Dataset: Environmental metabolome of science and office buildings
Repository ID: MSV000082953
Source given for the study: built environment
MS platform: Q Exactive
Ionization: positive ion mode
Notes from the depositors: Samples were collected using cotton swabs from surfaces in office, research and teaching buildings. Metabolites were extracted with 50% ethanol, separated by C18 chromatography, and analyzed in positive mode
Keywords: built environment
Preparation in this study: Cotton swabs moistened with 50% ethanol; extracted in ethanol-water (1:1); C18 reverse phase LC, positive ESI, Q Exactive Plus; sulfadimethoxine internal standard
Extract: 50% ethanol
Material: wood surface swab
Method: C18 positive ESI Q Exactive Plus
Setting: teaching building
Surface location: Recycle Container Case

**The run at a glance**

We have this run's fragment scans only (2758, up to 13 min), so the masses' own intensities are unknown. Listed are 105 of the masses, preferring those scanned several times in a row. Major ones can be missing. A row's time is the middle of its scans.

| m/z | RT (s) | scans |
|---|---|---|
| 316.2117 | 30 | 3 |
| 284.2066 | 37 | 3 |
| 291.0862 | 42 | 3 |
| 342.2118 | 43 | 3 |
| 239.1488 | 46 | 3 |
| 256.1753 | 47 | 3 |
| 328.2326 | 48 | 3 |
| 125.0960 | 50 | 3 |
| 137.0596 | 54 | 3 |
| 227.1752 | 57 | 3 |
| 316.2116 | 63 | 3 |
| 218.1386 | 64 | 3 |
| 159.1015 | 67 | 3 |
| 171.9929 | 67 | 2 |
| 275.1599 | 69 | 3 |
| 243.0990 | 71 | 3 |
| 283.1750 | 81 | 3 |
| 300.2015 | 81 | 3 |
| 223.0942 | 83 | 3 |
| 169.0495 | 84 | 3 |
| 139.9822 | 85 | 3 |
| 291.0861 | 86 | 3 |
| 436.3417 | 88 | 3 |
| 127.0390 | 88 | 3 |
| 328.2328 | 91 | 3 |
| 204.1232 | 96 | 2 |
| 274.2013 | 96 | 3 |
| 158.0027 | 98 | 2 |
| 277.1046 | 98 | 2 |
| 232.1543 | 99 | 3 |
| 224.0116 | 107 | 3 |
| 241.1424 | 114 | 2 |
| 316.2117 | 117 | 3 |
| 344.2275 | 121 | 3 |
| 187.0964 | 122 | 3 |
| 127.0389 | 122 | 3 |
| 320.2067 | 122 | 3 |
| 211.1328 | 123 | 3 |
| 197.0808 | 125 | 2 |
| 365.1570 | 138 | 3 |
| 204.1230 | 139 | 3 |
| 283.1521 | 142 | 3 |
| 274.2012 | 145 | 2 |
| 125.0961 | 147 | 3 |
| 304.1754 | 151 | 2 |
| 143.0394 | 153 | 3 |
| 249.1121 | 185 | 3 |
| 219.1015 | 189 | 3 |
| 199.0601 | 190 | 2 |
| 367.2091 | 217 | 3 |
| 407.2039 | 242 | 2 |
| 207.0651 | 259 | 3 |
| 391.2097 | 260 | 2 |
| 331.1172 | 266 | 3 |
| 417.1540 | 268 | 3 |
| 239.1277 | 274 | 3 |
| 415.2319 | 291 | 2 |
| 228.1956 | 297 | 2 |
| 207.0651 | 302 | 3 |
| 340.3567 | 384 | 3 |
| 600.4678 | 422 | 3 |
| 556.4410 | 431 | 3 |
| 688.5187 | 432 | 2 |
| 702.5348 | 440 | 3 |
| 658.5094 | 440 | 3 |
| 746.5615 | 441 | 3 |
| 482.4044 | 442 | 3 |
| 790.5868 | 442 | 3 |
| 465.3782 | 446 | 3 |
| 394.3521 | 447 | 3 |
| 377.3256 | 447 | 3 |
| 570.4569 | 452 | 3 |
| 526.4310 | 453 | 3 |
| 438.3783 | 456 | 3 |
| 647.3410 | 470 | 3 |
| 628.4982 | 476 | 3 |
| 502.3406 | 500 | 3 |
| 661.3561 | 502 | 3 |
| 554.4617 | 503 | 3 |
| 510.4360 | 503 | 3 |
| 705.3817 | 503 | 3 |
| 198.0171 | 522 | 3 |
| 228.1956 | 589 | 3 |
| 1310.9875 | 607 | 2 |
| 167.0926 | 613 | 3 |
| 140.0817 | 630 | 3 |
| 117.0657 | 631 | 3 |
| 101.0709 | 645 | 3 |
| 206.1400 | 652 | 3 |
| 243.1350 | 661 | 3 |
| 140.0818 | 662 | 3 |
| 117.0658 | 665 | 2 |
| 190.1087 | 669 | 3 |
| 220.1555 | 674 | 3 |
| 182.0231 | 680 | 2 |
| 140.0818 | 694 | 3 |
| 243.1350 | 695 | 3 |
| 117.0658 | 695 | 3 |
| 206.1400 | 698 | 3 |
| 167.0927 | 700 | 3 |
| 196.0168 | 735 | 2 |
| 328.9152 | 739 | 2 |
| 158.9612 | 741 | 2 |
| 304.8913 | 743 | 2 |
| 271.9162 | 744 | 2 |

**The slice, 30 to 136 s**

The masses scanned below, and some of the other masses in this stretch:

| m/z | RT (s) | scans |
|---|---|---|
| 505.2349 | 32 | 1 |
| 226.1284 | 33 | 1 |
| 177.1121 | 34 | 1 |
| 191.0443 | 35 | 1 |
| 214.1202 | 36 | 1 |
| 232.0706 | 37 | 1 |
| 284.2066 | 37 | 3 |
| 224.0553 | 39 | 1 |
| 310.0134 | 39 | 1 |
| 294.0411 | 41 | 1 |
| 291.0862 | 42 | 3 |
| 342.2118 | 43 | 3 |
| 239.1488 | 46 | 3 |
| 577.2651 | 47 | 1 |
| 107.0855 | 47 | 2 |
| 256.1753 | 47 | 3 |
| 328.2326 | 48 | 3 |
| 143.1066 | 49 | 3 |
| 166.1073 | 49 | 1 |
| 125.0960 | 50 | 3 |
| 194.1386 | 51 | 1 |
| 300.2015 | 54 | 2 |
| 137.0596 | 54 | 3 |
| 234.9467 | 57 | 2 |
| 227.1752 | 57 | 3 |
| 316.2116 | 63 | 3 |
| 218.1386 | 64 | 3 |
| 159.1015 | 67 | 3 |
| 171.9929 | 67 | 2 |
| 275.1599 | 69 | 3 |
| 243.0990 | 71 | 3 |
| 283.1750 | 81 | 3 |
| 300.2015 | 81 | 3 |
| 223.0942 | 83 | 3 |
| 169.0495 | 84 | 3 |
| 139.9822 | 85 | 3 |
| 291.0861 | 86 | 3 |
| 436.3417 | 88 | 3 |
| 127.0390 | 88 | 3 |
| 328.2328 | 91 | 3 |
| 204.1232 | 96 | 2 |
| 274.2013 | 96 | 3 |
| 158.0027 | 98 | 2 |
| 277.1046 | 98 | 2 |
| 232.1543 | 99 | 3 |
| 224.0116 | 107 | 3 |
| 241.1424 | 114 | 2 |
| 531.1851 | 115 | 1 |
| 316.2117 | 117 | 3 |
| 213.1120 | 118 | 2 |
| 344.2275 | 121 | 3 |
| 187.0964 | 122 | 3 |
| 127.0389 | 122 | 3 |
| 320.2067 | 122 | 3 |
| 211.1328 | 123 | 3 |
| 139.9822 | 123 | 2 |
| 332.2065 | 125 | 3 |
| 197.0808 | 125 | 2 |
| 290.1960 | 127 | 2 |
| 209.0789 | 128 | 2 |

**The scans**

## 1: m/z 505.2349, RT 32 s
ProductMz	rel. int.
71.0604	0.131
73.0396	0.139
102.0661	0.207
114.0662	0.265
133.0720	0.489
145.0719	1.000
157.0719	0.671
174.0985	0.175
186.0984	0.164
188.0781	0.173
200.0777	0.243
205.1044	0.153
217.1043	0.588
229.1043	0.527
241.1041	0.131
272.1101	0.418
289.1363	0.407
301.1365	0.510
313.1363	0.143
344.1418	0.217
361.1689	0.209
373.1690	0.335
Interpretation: Small ions: 114.0662 C4H8N3O+, 102.0661 C3H8N3O+, 73.0396 C2H5N2O+, 71.0604 C3H7N2+. No confident formula. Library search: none.

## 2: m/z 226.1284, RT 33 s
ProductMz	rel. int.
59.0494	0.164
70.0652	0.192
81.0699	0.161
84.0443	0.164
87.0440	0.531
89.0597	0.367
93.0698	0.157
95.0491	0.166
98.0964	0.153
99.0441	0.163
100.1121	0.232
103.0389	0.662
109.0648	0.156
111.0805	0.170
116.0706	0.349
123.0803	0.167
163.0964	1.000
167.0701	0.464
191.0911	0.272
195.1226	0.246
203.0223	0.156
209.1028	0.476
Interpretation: Best ion formula, uncertain: C8H20NO6+. Estimated probability 0.83.
Assigned peaks:
59.0494: C3H7O+
70.0652: C4H8N+
81.0699: C6H9+
84.0443: C4H6NO+
87.0440: C4H7O2+
89.0597: C4H9O2+
93.0698: C7H9+
95.0491: C6H7O+
98.0964: C6H12N+
99.0441: C5H7O2+
100.1121: C6H14N+
103.0389: C4H7O3+
109.0648: C7H9O+
111.0805: C7H11O+
116.0706: C5H10NO2+
163.0964: C7H15O4+ (CH5NO2 lost)
191.0911: C8H15O5+ (H2O + NH3 lost)
209.1028: C8H17O6+ (NH3 lost)

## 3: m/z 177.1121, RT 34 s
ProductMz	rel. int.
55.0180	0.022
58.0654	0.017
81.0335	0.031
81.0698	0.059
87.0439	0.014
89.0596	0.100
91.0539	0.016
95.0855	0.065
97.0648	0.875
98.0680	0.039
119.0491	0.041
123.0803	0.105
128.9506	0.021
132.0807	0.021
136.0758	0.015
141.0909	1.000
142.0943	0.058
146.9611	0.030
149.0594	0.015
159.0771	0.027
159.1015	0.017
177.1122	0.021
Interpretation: Ion formula C8H17O4+; adduct and structure open. Estimated probability 1.00.
Assigned peaks:
81.0698: C6H9+
89.0596: C4H9O2+ (C4H8O2 lost)
95.0855: C7H11+
97.0648: C6H9O+
123.0803: C8H11O+ (3 H2O lost)
141.0909: C8H13O2+ (2 H2O lost)
177.1122: C8H17O4+ (precursor)

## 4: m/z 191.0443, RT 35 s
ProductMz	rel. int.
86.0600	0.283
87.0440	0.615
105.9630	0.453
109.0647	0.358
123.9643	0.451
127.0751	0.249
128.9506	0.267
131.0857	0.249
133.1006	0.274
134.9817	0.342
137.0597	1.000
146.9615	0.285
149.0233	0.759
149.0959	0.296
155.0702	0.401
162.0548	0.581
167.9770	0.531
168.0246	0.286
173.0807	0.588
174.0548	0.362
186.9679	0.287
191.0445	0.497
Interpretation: Neutral losses: C4H8 to 134.9817. Small ions: 87.0440 C4H7O2+. No confident formula. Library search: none.

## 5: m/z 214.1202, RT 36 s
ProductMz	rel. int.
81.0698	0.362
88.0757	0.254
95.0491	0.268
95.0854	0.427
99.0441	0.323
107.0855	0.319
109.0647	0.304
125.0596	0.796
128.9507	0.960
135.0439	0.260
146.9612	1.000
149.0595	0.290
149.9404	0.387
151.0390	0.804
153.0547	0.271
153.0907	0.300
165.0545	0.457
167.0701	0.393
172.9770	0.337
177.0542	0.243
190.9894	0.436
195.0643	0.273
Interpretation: Small ions: 153.0547 C8H9O3+, 125.0596 C7H9O2+, 109.0647 C7H9O+, 107.0855 C8H11+, 99.0441 C5H7O2+, 95.0854 C7H11+, 95.0491 C6H7O+, 88.0757 C4H10NO+, 81.0698 C6H9+. No confident formula. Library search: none.

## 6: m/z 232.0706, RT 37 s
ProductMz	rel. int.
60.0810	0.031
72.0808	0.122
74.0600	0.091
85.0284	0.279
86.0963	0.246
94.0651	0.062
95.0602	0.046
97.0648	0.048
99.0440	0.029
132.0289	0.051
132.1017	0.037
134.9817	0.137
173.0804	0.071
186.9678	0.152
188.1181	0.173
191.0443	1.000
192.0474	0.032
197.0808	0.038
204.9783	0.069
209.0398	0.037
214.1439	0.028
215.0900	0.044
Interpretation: Small ions: 94.0651 C6H8N+, 85.0284 C4H5O2+, 74.0600 C3H8NO+. No confident formula. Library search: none.

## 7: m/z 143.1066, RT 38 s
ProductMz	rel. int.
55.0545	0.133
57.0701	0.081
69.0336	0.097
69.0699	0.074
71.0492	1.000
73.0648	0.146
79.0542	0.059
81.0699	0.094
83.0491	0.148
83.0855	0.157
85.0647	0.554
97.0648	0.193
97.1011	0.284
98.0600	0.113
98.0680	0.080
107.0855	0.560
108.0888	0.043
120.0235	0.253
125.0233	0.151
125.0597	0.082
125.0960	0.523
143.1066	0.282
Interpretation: Ion formula C8H15O2+; adduct and structure open. Estimated probability 1.00.
Assigned peaks:
55.0545: C4H7+ (C4H8O2 lost)
57.0701: C4H9+ (C4H6O2 lost)
69.0336: C4H5O+ (C4H10O lost)
69.0699: C5H9+ (C3H6O2 lost)
71.0492: C4H7O+ (C4H8O lost)
73.0648: C4H9O+ (C4H6O lost)
79.0542: C6H7+
81.0699: C6H9+ (C2H6O2 lost)
83.0491: C5H7O+ (C3H8O lost)
83.0855: C6H11+ (C2H4O2 lost)
85.0647: C5H9O+ (C3H6O lost)
97.0648: C6H9O+ (C2H6O lost)
97.1011: C7H13+ (CH2O2 lost)
107.0855: C8H11+ (2 H2O lost)
125.0960: C8H13O+ (H2O lost)
143.1066: C8H15O2+ (precursor)

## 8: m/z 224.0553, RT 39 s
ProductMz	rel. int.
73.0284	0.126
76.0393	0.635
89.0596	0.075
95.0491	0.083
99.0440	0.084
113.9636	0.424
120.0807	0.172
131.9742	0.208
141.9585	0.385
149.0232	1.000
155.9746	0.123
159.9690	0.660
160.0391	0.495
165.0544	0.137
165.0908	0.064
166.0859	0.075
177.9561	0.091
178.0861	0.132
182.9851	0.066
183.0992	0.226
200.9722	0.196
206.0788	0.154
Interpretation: Ion C10H10NO5+, likely [M+H]+ of C10H9NO5; structure open. Estimated probability 0.98.
Assigned peaks:
73.0284: C3H5O2+
76.0393: C2H6NO2+
95.0491: C6H7O+
99.0440: C5H7O2+
149.0232: C8H5O3+ (C2H5NO2 lost)
160.0391: C9H6NO2+ (CH2O2 + H2O lost)
165.0544: C9H9O3+ (CHNO2 lost)
Possible structures for C10H9NO5 [M+H]+ (probability):
49% 2-(carboxymethylcarbamoyl)benzoic acid, O=C(O)CNC(=O)c1ccccc1C(=O)O
3% 2-(1,1-dihydroxy-3-oxoisoindol-2-yl)acetic acid, O=C(O)CN1C(=O)c2ccccc2C1(O)O
48% not listed

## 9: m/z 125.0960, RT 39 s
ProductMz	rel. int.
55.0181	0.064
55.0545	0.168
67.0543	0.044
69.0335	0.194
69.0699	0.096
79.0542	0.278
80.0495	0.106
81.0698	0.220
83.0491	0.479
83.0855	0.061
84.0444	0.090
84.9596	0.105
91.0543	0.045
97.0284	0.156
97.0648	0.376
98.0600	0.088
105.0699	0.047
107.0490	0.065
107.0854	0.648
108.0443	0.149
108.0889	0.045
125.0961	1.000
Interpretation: Ion formula C8H13O+; adduct and structure open. Possibly formed in the source. Estimated probability 1.00.
Assigned peaks:
55.0181: C3H3O+ (C5H10 lost)
55.0545: C4H7+ (C4H6O lost)
67.0543: C5H7+ (C3H6O lost)
69.0335: C4H5O+ (C4H8 lost)
69.0699: C5H9+ (C3H4O lost)
79.0542: C6H7+ (C2H6O lost)
81.0698: C6H9+ (C2H4O lost)
83.0491: C5H7O+ (C3H6 lost)
83.0855: C6H11+ (C2H2O lost)
91.0543: C7H7+
97.0648: C6H9O+ (C2H4 lost)
107.0854: C8H11+ (H2O lost)
125.0961: C8H13O+ (precursor)

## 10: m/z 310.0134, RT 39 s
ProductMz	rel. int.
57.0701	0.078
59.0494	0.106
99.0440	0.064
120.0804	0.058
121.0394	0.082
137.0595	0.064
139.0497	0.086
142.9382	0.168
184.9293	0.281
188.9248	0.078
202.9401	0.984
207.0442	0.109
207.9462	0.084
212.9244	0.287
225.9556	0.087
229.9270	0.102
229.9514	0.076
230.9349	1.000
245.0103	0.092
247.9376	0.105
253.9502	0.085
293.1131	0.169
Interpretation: Small ions: 99.0440 C5H7O2+, 59.0494 C3H7O+, 57.0701 C4H9+. No confident formula. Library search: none.

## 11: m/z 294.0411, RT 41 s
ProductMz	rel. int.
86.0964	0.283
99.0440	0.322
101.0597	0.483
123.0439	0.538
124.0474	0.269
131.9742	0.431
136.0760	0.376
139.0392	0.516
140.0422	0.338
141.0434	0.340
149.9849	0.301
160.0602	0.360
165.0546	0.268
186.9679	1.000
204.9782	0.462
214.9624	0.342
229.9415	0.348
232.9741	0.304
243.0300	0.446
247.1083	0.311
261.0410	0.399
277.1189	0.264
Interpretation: Small ions: 139.0392 C7H7O3+, 123.0439 C7H7O2+, 99.0440 C5H7O2+, 86.0964 C5H12N+. No confident formula. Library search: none.

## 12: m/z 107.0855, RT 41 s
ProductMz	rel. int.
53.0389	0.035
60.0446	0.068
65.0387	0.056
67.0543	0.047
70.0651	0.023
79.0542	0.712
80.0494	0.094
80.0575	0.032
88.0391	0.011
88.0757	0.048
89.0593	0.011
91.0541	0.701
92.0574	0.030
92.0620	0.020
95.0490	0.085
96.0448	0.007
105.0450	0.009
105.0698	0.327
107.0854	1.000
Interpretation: Ion formula C8H11+; adduct and structure open. Possibly formed in the source. Estimated probability 1.00.
Assigned peaks:
53.0389: C4H5+ (C4H6 lost)
65.0387: C5H5+ (C3H6 lost)
67.0543: C5H7+ (C3H4 lost)
79.0542: C6H7+ (C2H4 lost)
91.0541: C7H7+ (CH4 lost)
107.0854: C8H11+ (precursor)

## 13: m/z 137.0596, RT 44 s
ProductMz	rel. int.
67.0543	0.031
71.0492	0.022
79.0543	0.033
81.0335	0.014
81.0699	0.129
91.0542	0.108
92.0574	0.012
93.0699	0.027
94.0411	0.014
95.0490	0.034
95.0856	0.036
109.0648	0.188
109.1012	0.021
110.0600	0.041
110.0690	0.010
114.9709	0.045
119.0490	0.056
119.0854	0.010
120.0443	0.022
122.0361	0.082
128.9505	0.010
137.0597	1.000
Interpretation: Ion formula C8H9O2+; adduct and structure open. Possibly formed in the source. Estimated probability 1.00.
Assigned peaks:
67.0543: C5H7+ (C3H2O2 lost)
71.0492: C4H7O+ (C4H2O lost)
79.0543: C6H7+ (C2H2O2 lost)
81.0335: C5H5O+ (C3H4O lost)
81.0699: C6H9+ (C2O2 lost)
91.0542: C7H7+ (CH2O2 lost)
93.0699: C7H9+ (CO2 lost)
95.0490: C6H7O+ (C2H2O lost)
109.0648: C7H9O+ (CO lost)
119.0490: C8H7O+ (H2O lost)
122.0361: C7H6O2+•
137.0597: C8H9O2+ (precursor)

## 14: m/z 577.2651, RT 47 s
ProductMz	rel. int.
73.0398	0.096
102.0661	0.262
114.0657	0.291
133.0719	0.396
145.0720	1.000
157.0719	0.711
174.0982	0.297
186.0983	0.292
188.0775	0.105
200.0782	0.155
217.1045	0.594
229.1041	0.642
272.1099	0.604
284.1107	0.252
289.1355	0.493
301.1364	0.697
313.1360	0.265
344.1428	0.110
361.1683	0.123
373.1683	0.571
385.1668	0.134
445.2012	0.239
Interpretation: Small ions: 114.0657 C4H8N3O+, 102.0661 C3H8N3O+, 73.0398 C2H5N2O+. No confident formula. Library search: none.

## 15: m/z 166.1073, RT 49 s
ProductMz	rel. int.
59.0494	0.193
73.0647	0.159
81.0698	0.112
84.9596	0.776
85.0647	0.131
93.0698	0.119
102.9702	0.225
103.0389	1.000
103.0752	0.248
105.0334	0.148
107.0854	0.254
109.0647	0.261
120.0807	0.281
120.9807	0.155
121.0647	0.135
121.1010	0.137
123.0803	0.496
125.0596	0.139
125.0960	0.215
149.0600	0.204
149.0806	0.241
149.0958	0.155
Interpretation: Best ion formula, uncertain: C6H16NO4+. Some main peaks are unassigned, so the spectrum may be mixed.

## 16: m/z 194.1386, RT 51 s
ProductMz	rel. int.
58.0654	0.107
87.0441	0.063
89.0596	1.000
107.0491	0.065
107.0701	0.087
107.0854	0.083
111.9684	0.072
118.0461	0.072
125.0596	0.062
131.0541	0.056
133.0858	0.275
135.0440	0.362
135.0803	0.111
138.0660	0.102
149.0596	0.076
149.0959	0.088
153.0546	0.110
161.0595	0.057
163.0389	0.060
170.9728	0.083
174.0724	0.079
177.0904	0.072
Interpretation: Ion formula C8H20NO4+; adduct and structure open. Estimated probability 0.95.
Assigned peaks:
87.0441: C4H7O2+
89.0596: C4H9O2+
107.0701: C4H11O3+ (C4H9NO lost)
133.0858: C6H13O3+ (C2H7NO lost)

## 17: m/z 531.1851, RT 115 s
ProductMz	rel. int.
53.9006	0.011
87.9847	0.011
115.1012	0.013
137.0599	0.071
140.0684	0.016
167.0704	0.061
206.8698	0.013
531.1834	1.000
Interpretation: Ion C25H32NaO11+, likely [M+Na]+ of C25H32O11; structure open. This ion alone may not settle the call. Estimated probability 0.78.
Assigned peaks:
137.0599: C8H9O2+
167.0704: C9H11O3+
531.1834: C25H32NaO11+ (precursor)

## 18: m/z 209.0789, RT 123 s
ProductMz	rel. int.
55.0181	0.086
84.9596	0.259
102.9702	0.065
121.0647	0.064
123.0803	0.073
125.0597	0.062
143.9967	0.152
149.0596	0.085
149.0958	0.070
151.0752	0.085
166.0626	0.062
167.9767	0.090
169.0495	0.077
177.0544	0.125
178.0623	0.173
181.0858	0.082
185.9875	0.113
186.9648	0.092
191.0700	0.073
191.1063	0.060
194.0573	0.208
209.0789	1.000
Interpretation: Small ions: 169.0495 C8H9O4+, 149.0958 C10H13O+, 125.0597 C7H9O2+, 123.0803 C8H11O+, 121.0647 C8H9O+, 55.0181 C3H3O+. No confident formula. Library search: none.

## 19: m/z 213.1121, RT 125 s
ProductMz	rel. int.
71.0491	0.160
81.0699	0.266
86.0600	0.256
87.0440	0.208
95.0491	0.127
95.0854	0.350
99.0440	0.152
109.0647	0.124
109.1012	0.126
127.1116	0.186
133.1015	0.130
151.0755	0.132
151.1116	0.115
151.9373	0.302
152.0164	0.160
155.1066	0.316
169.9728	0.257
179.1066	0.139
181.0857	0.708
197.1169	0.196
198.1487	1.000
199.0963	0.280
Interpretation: Ion C11H17O4+, likely [M+H]+ of C11H16O4; structure open. Estimated probability 0.82.
Assigned peaks:
71.0491: C4H7O+
81.0699: C6H9+
87.0440: C4H7O2+
95.0491: C6H7O+
95.0854: C7H11+
99.0440: C5H7O2+
109.0647: C7H9O+
109.1012: C8H13+
127.1116: C8H15O+ (C3H2O3 lost)
133.1015: C10H13+ (CH4O4 lost)
151.0755: C9H11O2+ (C2H6O2 lost)
151.1116: C10H15O+ (CH2O3 lost)
155.1066: C9H15O2+ (C2H2O2 lost)
181.0857: C10H13O3+ (CH4O lost)
199.0963: C10H15O4+ (CH2 lost)

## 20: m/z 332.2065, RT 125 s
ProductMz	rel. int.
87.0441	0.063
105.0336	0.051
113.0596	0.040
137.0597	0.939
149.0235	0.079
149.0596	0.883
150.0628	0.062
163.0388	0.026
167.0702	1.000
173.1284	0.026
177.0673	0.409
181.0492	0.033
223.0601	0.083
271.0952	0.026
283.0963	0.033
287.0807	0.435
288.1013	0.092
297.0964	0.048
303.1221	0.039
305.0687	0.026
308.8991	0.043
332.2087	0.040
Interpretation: Ion C16H30NO6+, likely [M+NH4]+ of C16H26O6; structure open. This scan alone may not settle the call. Estimated probability 0.72.
Assigned peaks:
87.0441: C4H7O2+
105.0336: C7H5O+
137.0597: C8H9O2+
149.0235: C8H5O3+
149.0596: C9H9O2+
167.0702: C9H11O3+
332.2087: C16H30NO6+ (precursor)

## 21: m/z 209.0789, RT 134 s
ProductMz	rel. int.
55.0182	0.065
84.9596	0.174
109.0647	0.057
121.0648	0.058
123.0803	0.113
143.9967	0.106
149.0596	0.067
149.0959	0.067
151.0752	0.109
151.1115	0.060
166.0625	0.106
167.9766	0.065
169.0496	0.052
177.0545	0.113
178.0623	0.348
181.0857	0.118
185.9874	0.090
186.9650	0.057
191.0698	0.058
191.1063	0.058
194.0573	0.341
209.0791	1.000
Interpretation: Small ions: 169.0496 C8H9O4+, 149.0959 C10H13O+, 123.0803 C8H11O+, 121.0648 C8H9O+, 109.0647 C7H9O+, 55.0182 C3H3O+. No confident formula. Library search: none.

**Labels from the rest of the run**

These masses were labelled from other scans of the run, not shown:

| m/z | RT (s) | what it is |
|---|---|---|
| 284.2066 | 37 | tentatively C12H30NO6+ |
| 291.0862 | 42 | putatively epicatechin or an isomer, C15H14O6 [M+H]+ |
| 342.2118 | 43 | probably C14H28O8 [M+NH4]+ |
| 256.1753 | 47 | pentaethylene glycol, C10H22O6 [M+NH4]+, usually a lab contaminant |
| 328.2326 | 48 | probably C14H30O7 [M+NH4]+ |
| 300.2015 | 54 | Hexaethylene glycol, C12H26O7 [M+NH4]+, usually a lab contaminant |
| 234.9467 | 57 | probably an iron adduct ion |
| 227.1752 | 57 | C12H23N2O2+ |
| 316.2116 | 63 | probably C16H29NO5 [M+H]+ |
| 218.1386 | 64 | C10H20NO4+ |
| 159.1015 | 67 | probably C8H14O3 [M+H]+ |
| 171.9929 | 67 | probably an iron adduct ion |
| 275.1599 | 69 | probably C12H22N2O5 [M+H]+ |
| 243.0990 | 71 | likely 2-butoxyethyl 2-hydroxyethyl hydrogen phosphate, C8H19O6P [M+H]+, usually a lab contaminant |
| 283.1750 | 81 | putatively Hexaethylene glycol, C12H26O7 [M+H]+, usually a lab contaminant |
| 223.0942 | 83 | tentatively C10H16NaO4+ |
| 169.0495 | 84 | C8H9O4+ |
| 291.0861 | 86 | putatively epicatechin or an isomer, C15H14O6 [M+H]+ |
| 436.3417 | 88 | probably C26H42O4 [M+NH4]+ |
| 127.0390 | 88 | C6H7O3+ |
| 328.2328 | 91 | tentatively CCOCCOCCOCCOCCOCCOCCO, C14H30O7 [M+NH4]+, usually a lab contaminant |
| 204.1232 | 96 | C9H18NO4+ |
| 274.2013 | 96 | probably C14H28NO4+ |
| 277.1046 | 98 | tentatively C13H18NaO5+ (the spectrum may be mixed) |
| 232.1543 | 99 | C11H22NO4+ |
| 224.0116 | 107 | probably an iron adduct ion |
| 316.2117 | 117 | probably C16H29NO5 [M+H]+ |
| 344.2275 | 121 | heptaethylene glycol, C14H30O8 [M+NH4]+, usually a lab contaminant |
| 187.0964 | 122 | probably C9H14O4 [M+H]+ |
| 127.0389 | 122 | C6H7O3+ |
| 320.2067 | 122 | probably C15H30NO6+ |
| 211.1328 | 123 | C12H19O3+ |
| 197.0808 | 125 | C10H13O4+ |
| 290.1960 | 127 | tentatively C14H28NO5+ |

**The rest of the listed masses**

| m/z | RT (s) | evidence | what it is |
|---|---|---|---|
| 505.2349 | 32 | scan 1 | not assigned |
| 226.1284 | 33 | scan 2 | tentatively C8H20NO6+ |
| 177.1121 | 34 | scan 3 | C8H17O4+ |
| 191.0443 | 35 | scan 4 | not assigned |
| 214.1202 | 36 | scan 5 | not assigned |
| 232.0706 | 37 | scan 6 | not assigned |
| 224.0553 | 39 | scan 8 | probably C10H9NO5 [M+H]+ |
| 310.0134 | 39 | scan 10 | not assigned |
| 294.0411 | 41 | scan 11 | not assigned |
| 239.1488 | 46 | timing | probably [M+H]+ of the molecule that gives 256.1753 (pentaethylene glycol), usually a lab contaminant |
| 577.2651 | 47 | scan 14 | not assigned |
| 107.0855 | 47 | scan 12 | C8H11+ |
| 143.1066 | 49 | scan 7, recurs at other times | C8H15O2+ (perhaps background, or a peak's tail) |
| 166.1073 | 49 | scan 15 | tentatively C6H16NO4+ (the spectrum may be mixed) |
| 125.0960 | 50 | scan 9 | C8H13O+ |
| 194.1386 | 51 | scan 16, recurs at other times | C8H20NO4+ (perhaps background, or a peak's tail) |
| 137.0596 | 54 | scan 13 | C8H9O2+ |
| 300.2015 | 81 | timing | probably [M+NH4]+ of the molecule that gives 283.1750 (putatively Hexaethylene glycol), usually a lab contaminant |
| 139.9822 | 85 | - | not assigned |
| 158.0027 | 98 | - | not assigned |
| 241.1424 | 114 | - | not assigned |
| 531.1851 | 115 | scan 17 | probably C25H32O11 [M+Na]+ |
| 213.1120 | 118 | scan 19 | probably C11H16O4 [M+H]+ |
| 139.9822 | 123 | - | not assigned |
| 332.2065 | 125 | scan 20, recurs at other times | probably C16H26O6 [M+NH4]+ (perhaps background, or a peak's tail) |
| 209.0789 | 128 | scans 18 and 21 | not assigned |

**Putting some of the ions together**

- At 47 s, 2 masses probably come from one molecule, pentaethylene glycol (C10H22O6), usually a lab contaminant: 256.1753 [M+NH4]+ and 239.1488 [M+H]+.
- At 81 s, 2 masses probably come from one molecule, putatively Hexaethylene glycol (C12H26O7), usually a lab contaminant: 283.1750 [M+H]+ and 300.2015 [M+NH4]+.